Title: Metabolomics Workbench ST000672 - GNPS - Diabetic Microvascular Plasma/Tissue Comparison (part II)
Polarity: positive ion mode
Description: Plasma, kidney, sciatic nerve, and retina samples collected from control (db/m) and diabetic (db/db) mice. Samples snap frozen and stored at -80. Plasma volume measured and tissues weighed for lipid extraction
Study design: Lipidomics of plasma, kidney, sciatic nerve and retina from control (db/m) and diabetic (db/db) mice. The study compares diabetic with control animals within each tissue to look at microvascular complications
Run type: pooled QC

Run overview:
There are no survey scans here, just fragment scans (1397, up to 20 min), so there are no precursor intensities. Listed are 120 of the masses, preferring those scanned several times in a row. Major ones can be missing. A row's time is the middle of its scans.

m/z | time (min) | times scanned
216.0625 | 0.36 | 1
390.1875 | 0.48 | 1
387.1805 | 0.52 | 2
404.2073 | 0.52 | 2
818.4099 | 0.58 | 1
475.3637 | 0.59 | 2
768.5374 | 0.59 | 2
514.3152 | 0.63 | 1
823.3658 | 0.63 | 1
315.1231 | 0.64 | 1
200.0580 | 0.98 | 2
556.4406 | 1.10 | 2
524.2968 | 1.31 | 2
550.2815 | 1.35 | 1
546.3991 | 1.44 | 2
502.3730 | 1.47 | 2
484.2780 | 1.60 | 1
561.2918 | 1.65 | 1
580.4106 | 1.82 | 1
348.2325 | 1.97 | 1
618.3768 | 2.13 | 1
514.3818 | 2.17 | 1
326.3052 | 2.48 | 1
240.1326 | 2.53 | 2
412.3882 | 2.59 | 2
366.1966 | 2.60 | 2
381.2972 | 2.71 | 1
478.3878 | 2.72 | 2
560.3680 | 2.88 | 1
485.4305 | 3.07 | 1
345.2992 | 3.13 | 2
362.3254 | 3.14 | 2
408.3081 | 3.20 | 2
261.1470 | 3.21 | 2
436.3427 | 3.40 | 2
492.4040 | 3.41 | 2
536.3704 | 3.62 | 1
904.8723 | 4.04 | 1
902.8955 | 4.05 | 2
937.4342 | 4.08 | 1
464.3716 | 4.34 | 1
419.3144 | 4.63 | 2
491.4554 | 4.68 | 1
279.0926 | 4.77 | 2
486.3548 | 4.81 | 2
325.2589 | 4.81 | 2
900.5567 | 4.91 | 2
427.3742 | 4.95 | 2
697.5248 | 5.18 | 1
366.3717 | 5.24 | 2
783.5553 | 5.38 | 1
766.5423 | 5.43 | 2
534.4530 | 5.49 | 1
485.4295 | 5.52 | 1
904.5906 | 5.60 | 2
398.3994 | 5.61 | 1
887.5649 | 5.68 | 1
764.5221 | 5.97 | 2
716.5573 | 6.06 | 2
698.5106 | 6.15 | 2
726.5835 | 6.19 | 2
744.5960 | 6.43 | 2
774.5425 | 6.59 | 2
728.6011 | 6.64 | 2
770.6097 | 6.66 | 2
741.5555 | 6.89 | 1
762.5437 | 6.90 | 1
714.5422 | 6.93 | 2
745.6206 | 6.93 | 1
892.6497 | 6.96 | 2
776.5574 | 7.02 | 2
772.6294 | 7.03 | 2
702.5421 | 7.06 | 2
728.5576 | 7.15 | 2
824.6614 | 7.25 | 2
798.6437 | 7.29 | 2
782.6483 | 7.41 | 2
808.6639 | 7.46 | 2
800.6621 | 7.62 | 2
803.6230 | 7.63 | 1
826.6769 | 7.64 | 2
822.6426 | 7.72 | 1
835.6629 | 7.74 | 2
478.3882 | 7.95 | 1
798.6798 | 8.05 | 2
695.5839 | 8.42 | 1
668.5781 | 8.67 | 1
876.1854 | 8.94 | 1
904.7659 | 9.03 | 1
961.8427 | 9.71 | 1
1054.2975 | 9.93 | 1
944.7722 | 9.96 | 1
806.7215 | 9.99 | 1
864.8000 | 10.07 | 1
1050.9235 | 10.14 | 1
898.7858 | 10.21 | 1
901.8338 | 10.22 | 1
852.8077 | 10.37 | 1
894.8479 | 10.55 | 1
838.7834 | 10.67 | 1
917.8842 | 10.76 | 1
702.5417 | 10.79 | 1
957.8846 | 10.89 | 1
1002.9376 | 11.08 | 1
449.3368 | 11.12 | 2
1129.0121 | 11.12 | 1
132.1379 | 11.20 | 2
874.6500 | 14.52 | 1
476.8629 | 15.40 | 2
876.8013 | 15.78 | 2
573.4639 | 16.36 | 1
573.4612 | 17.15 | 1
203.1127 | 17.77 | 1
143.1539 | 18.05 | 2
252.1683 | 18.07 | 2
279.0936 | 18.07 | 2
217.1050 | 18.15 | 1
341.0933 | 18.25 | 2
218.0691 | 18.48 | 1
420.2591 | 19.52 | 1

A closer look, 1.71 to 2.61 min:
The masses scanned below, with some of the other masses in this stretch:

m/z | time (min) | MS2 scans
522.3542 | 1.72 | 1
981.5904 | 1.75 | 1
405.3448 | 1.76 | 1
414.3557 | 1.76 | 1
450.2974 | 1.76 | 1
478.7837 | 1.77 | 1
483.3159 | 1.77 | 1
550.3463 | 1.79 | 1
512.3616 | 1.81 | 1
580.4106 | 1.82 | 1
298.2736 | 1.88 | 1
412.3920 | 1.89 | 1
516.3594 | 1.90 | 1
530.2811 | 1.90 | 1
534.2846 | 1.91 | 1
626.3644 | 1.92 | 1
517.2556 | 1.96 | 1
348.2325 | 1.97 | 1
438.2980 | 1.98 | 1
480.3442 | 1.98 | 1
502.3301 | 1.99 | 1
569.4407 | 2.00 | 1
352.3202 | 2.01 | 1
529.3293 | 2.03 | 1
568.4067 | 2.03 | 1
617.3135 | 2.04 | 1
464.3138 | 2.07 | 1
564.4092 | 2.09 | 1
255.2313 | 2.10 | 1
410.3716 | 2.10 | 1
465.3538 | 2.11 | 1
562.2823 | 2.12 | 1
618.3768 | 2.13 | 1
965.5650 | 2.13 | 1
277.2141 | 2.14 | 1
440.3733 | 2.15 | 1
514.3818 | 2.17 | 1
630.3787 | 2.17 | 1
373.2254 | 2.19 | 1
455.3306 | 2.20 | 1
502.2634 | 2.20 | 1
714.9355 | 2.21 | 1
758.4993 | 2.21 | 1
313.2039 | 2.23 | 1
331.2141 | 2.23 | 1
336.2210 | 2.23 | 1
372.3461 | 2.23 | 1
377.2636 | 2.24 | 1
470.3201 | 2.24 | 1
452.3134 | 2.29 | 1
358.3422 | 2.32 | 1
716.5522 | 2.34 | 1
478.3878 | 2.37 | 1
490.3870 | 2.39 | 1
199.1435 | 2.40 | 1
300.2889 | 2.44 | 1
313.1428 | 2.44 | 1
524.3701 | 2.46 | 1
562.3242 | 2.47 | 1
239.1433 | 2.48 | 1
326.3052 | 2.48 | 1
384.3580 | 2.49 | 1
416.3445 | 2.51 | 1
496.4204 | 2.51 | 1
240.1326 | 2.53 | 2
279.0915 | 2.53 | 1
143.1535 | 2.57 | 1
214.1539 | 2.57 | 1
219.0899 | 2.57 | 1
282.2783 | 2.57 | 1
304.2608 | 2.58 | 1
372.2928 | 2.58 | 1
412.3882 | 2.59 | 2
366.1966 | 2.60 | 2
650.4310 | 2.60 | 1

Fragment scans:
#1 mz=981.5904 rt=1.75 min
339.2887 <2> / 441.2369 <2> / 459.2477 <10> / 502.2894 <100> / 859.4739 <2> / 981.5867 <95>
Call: Ion formula probably C46H92N2NaO14P2+. Confidence 0.73. Class: Glycerophospholipids.

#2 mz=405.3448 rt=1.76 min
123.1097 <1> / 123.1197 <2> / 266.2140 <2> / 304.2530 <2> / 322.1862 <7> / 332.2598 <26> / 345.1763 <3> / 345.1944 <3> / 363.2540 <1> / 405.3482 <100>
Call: Ion formula probably C25H45N2O2+. A better scan would help confirm this. Confidence 0.70.
Peak formulas, by exact mass:
- 405.3482: C25H45N2O2+ precursor
- 332.2598: C21H34NO2+ (loss of C4H11N)
Candidates for C25H44N2O2 [M+H]+, with the chance of each:
- 0.32 CCCCCCCCCCC=CC1CC(=O)N(C2CC(C)(C)NC(C)(C)C2)C1=O
- 0.68 something else

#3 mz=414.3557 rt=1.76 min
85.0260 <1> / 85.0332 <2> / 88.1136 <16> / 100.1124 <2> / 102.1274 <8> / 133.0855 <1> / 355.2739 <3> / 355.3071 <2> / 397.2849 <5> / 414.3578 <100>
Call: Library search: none. No confident formula. Fragments with one fitting formula: 102.1274 C6H16N+, 100.1124 C6H14N+.

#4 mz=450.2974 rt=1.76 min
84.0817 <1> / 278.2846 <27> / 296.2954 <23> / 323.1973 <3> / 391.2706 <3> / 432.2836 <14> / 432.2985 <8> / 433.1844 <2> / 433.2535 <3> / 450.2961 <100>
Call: Ion formula probably C22H45NO6P+. Confidence 0.77.
Peak formulas, by exact mass:
- 450.2961: C22H45NO6P+ precursor
- 323.1973: C15H32O5P+
- 296.2954: C19H38NO+
- 278.2846: C19H36N+
- 84.0817: C5H10N+

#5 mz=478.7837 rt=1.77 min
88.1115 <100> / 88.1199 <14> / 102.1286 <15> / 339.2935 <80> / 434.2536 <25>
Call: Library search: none. No confident formula. Fragments with one fitting formula: 102.1286 C6H16N+, 88.1115 C5H14N+.

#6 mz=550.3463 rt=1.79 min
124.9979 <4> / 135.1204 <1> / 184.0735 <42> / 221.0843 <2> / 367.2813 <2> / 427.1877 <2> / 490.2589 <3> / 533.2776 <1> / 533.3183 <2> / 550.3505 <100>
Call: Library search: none. Formula candidates: C29H48N3O7+, score 0.25.

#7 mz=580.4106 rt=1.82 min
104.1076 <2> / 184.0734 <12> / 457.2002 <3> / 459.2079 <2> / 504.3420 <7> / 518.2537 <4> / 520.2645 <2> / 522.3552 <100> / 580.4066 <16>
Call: Ion formula probably C28H59N3O7P+. A better scan would help confirm this. Confidence 0.63.
Peak formulas, by exact mass:
- 580.4066: C28H59N3O7P+ precursor
- 522.3552: C26H53NO7P+ (loss of C2H6N2)
- 504.3420: C26H51NO6P+ (loss of C2H8N2O)
- 184.0734: C5H15NO4P+

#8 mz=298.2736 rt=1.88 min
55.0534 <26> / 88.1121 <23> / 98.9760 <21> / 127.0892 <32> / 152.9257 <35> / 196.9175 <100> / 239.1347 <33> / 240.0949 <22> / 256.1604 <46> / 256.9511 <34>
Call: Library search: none. No confident formula. Fragments with one fitting formula: 88.1121 C5H14N+, 55.0534 C4H7+.

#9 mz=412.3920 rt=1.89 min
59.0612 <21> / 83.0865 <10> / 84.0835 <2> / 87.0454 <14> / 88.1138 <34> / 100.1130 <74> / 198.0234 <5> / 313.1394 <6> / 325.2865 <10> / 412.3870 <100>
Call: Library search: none. No confident formula. Fragments with one fitting formula: 100.1130 C6H14N+, 83.0865 C6H11+, 59.0612 C2H7N2+.

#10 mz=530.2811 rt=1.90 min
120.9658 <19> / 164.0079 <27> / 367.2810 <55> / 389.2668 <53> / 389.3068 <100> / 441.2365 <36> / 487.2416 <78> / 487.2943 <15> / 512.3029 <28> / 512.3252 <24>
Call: Ion C24H46NNaO8P+, likely [M+Na]+ of C24H46NO8P; structure open. Confidence 0.77. Class: Glycerophospholipids.
Peak formulas, by exact mass:
- 487.2416: C22H41NaO8P+ (loss of C2H5N)
- 441.2365: C21H39NaO6P+ (loss of C3H7NO2)
- 389.2668: C22H38NaO4+
- 367.2810: C20H40NaO4+
- 164.0079: C2H8NNaO4P+

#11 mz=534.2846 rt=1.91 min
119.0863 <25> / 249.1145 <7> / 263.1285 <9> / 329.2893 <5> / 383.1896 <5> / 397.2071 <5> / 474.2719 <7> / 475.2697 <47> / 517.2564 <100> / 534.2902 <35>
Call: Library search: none. No confident formula. Precursor loses NH3 to 517.2564. Fragments with one fitting formula: 119.0863 C9H11+.

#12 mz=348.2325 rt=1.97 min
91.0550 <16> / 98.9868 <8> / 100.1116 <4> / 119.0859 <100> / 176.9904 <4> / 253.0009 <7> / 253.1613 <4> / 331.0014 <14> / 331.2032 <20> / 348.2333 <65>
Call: Ion C24H30NO+, likely [M+NH4]+ of C24H26O; structure open. Confidence 0.90.
Peak formulas, by exact mass:
- 348.2333: C24H30NO+ precursor
- 331.2032: C24H27O+ (loss of NH3)
- 119.0859: C9H11+
- 91.0550: C7H7+
Candidates for C24H26O [M+NH4]+, with the chance of each:
- 0.18 2,4-Bis(1-methyl-1-phenylethyl)phenol, CC(C)(c1ccccc1)c1ccc(O)c(C(C)(C)c2ccccc2)c1
- 0.03 3,5-bis(2-phenylpropan-2-yl)phenol, CC(C)(c1ccccc1)c1cc(O)cc(C(C)(C)c2ccccc2)c1
- 0.79 something else

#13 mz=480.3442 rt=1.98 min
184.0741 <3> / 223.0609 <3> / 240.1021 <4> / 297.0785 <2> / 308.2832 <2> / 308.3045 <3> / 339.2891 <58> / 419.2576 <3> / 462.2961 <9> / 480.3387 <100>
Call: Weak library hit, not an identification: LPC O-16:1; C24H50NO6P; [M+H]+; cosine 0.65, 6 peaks. No confident formula.

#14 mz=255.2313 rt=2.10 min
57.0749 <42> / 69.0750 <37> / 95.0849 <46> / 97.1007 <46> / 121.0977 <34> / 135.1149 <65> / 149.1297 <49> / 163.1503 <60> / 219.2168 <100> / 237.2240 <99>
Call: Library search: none. No confident formula. Fragments with one fitting formula: 97.1007 C7H13+.

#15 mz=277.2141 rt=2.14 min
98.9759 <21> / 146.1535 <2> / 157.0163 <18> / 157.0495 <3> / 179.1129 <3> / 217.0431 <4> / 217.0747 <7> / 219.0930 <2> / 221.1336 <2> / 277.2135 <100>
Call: The ion is C16H30NaO2+. Another ion of the same compound would help confirm this.

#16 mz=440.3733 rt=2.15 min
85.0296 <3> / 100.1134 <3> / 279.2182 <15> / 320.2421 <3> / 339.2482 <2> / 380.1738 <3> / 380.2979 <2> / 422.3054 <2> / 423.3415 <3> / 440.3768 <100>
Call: Ion formula probably C26H50NO4+.

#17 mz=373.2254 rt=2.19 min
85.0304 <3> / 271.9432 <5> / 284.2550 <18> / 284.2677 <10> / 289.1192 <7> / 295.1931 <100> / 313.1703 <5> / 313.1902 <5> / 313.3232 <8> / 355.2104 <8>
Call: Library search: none. Formula candidates: C25H29N2O+, score 0.09.

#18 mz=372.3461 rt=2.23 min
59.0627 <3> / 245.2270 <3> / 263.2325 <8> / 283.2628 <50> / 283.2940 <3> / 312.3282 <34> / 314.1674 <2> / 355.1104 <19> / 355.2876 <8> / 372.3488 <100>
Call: Ion formula probably C22H46NO3+. Confidence 0.69.
Peak formulas, by exact mass:
- 372.3488: C22H46NO3+ precursor
- 312.3282: C20H42NO+ (loss of C2H4O2)
- 283.2628: C18H35O2+ (loss of C4H11NO)

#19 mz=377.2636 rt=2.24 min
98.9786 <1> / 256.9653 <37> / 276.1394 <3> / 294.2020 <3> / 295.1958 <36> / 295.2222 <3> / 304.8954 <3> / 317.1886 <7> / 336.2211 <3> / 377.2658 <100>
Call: Ion formula probably C21H38NaO4+. Another ion of the same compound would help confirm this.

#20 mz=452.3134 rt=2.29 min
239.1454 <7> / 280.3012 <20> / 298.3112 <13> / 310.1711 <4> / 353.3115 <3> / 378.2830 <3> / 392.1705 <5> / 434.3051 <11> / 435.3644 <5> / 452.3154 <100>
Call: Ion C22H47NO6P+, likely [M+H]+ of C22H46NO6P; structure open. Confidence 0.78. Class: Glycerophospholipids. A better scan would help confirm this.
Peak formulas, by exact mass:
- 452.3154: C22H47NO6P+ precursor
- 434.3051: C22H45NO5P+ (loss of H2O)
- 298.3112: C19H40NO+
- 280.3012: C19H38N+

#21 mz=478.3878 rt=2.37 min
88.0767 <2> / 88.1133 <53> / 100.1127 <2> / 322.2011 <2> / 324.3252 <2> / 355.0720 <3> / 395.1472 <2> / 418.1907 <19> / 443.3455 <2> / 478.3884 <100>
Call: The ion is C29H52NO4+. A better scan would help confirm this.

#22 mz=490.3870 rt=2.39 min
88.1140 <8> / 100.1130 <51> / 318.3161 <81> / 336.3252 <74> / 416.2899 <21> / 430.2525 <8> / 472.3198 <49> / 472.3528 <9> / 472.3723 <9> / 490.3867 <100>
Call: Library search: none. Formula candidates: C30H52NO4+, score 0.53. Top candidate: [M+H]+ of C30H51NO4. If C30H52NO4+: fragments: 336.3252 C22H42NO+, 318.3161 C22H40N+, 100.1130 C6H14N+.

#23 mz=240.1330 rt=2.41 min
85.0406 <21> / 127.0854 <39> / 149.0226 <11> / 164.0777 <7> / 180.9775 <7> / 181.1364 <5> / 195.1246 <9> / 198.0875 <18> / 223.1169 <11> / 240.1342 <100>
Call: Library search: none. Formula candidates: C11H18N3O3+, score 0.55. Top candidate: [M+H]+ of C11H17N3O3. If C11H18N3O3+: assigned ions: 198.0875 C8H12N3O3+, 127.0854 C6H11N2O+, 85.0406 C3H5N2O+. Precursor loses C3H6 to 198.0875.

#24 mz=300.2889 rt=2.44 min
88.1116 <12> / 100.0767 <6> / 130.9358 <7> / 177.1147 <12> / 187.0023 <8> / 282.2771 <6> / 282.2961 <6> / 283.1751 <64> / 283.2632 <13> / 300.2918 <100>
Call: Ion C18H38NO2+, likely [M+H]+ of C18H37NO2; structure open.

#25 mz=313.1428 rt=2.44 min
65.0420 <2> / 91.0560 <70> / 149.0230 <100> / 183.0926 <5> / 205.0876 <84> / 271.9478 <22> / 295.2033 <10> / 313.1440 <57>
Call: The ion is C19H21O4+. A better scan would help confirm this.

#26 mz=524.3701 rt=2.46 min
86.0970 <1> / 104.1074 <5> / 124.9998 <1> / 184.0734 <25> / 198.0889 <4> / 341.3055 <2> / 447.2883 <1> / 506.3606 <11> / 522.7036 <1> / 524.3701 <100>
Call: Lipid: LPC 18:0 (C26H54NO7P, [M+H]+). Branching and the place of the chain on the backbone are not determined.
Peak formulas, by exact mass:
- 524.3701: C26H55NO7P+ precursor
- 506.3606: C26H53NO6P+ (loss of H2O)
- 341.3055: C21H41O3+
- 198.0889: C6H17NO4P+
- 184.0734: C5H15NO4P+
- 124.9998: C2H6O4P+
- 104.1074: C5H14NO+
- 86.0970: C5H12N+

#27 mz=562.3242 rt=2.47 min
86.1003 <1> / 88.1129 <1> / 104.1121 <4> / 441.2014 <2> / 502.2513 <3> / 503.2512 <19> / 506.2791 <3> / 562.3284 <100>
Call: Appears at about the same time as scan 26, and together they fit one molecule, C26H54NO7P, as [M+H]+ there and [M+K]+ here. So this ion is probably C26H54KNO7P+.
Peak formulas, by exact mass:
- 562.3284: C26H54KNO7P+ precursor
- 503.2512: C23H45KO7P+ (loss of C3H9N)
- 88.1129: C5H14N+

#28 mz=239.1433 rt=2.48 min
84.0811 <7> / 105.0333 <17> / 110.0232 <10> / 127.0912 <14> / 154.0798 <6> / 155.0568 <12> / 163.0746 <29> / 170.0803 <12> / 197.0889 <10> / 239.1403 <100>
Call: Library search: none. No confident formula.

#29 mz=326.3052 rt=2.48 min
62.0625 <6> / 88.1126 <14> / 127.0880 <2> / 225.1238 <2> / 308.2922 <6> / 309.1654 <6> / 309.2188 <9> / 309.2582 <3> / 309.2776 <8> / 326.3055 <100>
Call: Ion C20H40NO2+, likely [M+H]+ of C20H39NO2; structure open.

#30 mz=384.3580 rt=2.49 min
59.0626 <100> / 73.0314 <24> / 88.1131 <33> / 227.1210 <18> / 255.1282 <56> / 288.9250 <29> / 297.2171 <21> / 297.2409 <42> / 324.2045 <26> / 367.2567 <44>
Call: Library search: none. No confident formula. Fragments with one fitting formula: 88.1131 C5H14N+.

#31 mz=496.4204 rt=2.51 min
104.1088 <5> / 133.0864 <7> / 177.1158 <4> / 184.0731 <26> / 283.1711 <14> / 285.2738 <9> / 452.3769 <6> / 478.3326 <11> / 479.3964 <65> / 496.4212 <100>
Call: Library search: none. No confident formula. Precursor loses NH3 to 479.3964. Fragments with one fitting formula: 133.0864 C6H13O3+.

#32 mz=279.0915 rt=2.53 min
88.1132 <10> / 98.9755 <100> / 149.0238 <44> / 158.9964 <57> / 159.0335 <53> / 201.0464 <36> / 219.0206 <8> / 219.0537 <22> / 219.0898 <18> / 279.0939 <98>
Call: Reads as metal adduct ion. Confidence 0.56.

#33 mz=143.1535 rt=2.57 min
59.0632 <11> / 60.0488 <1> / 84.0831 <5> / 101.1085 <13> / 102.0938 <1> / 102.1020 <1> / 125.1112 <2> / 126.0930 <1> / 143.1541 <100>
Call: Ion formula probably C8H19N2+. The call may need more than this one scan.

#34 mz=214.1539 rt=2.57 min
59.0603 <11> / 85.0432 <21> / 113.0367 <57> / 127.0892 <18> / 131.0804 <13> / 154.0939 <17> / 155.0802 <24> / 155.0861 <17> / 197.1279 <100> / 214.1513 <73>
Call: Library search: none. No confident formula. Precursor loses NH3 to 197.1279, C3H9N to 155.0802. Fragments with one fitting formula: 131.0804 C5H11N2O2+, 59.0603 C2H7N2+.

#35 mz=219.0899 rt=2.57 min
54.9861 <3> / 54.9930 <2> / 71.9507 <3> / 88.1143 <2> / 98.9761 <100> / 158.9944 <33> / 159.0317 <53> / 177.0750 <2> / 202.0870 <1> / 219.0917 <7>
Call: Reads as metal adduct ion. Confidence 0.71.

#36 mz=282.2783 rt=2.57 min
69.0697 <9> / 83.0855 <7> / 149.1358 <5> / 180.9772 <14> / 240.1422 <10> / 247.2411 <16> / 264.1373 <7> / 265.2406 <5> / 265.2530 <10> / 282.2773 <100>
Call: Ion C18H36NO+, likely [M+H]+ of C18H35NO; structure open.

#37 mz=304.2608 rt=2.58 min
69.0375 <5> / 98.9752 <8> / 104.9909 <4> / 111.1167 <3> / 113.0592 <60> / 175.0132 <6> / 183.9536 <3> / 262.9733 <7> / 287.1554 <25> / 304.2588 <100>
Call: Comes out with scan 36, and the two masses fit one molecule, C18H35NO, as [M+H]+ there and [M+Na]+ here. So this ion is probably C18H35NNaO+.

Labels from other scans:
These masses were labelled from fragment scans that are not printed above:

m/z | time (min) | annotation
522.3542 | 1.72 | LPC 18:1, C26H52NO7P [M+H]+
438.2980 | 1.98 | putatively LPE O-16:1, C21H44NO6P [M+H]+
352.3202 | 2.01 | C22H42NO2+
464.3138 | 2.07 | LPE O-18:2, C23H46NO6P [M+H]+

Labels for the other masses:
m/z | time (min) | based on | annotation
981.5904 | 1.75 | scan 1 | tentatively C46H92N2NaO14P2+
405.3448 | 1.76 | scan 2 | tentatively C25H45N2O2+
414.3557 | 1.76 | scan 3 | no label
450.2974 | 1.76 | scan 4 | tentatively C22H45NO6P+
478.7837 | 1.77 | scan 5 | no label
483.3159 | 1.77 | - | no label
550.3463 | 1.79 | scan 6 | no label
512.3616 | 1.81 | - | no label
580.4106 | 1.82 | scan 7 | tentatively C28H59N3O7P+
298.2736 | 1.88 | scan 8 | no label
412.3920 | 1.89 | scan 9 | no label
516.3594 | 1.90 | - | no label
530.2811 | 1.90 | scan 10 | probably C24H46NO8P [M+Na]+
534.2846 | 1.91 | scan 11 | no label
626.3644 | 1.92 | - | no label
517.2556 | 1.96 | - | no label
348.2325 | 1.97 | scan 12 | probably C24H26O [M+NH4]+
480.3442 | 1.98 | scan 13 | no label
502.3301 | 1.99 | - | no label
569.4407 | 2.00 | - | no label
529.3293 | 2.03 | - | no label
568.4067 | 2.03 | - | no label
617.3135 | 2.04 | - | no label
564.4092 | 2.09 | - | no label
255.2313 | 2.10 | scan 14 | no label
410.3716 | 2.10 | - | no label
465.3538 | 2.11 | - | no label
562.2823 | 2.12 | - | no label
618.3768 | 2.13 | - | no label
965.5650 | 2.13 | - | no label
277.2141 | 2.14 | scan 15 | probably C16H30NaO2+
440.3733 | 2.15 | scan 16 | tentatively C26H50NO4+
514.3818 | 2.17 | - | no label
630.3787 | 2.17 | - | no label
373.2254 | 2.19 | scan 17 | no label
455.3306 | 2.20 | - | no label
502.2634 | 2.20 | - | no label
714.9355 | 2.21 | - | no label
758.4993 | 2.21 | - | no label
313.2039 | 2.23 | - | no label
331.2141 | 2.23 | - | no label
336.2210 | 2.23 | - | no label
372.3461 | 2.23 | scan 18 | tentatively C22H46NO3+
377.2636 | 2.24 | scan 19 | tentatively C21H38NaO4+
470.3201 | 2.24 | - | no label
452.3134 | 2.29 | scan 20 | probably C22H46NO6P [M+H]+
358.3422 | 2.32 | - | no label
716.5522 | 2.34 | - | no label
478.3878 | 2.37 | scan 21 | probably C29H52NO4+
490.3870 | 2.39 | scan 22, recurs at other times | no label (perhaps background, or a peak's tail)
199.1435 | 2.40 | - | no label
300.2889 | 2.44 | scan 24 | probably C18H37NO2 [M+H]+
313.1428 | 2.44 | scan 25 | probably C19H21O4+
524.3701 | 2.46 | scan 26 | LPC 18:0, C26H54NO7P [M+H]+
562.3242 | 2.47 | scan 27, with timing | probably [M+K]+ of the molecule that gives 524.3701 (LPC 18:0)
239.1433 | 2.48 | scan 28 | no label
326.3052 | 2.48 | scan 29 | probably C20H39NO2 [M+H]+
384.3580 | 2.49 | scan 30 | no label
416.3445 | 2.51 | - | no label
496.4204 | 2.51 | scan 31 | no label
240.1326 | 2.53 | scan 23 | no label
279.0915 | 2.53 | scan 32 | probably a metal adduct ion
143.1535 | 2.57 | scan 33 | tentatively C8H19N2+
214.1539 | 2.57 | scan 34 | no label
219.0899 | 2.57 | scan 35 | probably a metal adduct ion
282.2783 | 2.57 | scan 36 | probably C18H35NO [M+H]+
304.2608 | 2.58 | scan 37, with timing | probably [M+Na]+ of the molecule that gives 282.2783 (C18H35NO)
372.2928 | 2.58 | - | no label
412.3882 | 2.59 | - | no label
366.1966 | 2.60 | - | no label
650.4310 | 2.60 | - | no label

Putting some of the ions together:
- At 2.46 min, 2 masses probably come from one molecule, LPC 18:0 (C26H54NO7P): 524.3701 [M+H]+ and 562.3242 [M+K]+.
- At 2.57 min, 2 masses probably come from one molecule, C18H35NO: 282.2783 [M+H]+ and 304.2608 [M+Na]+.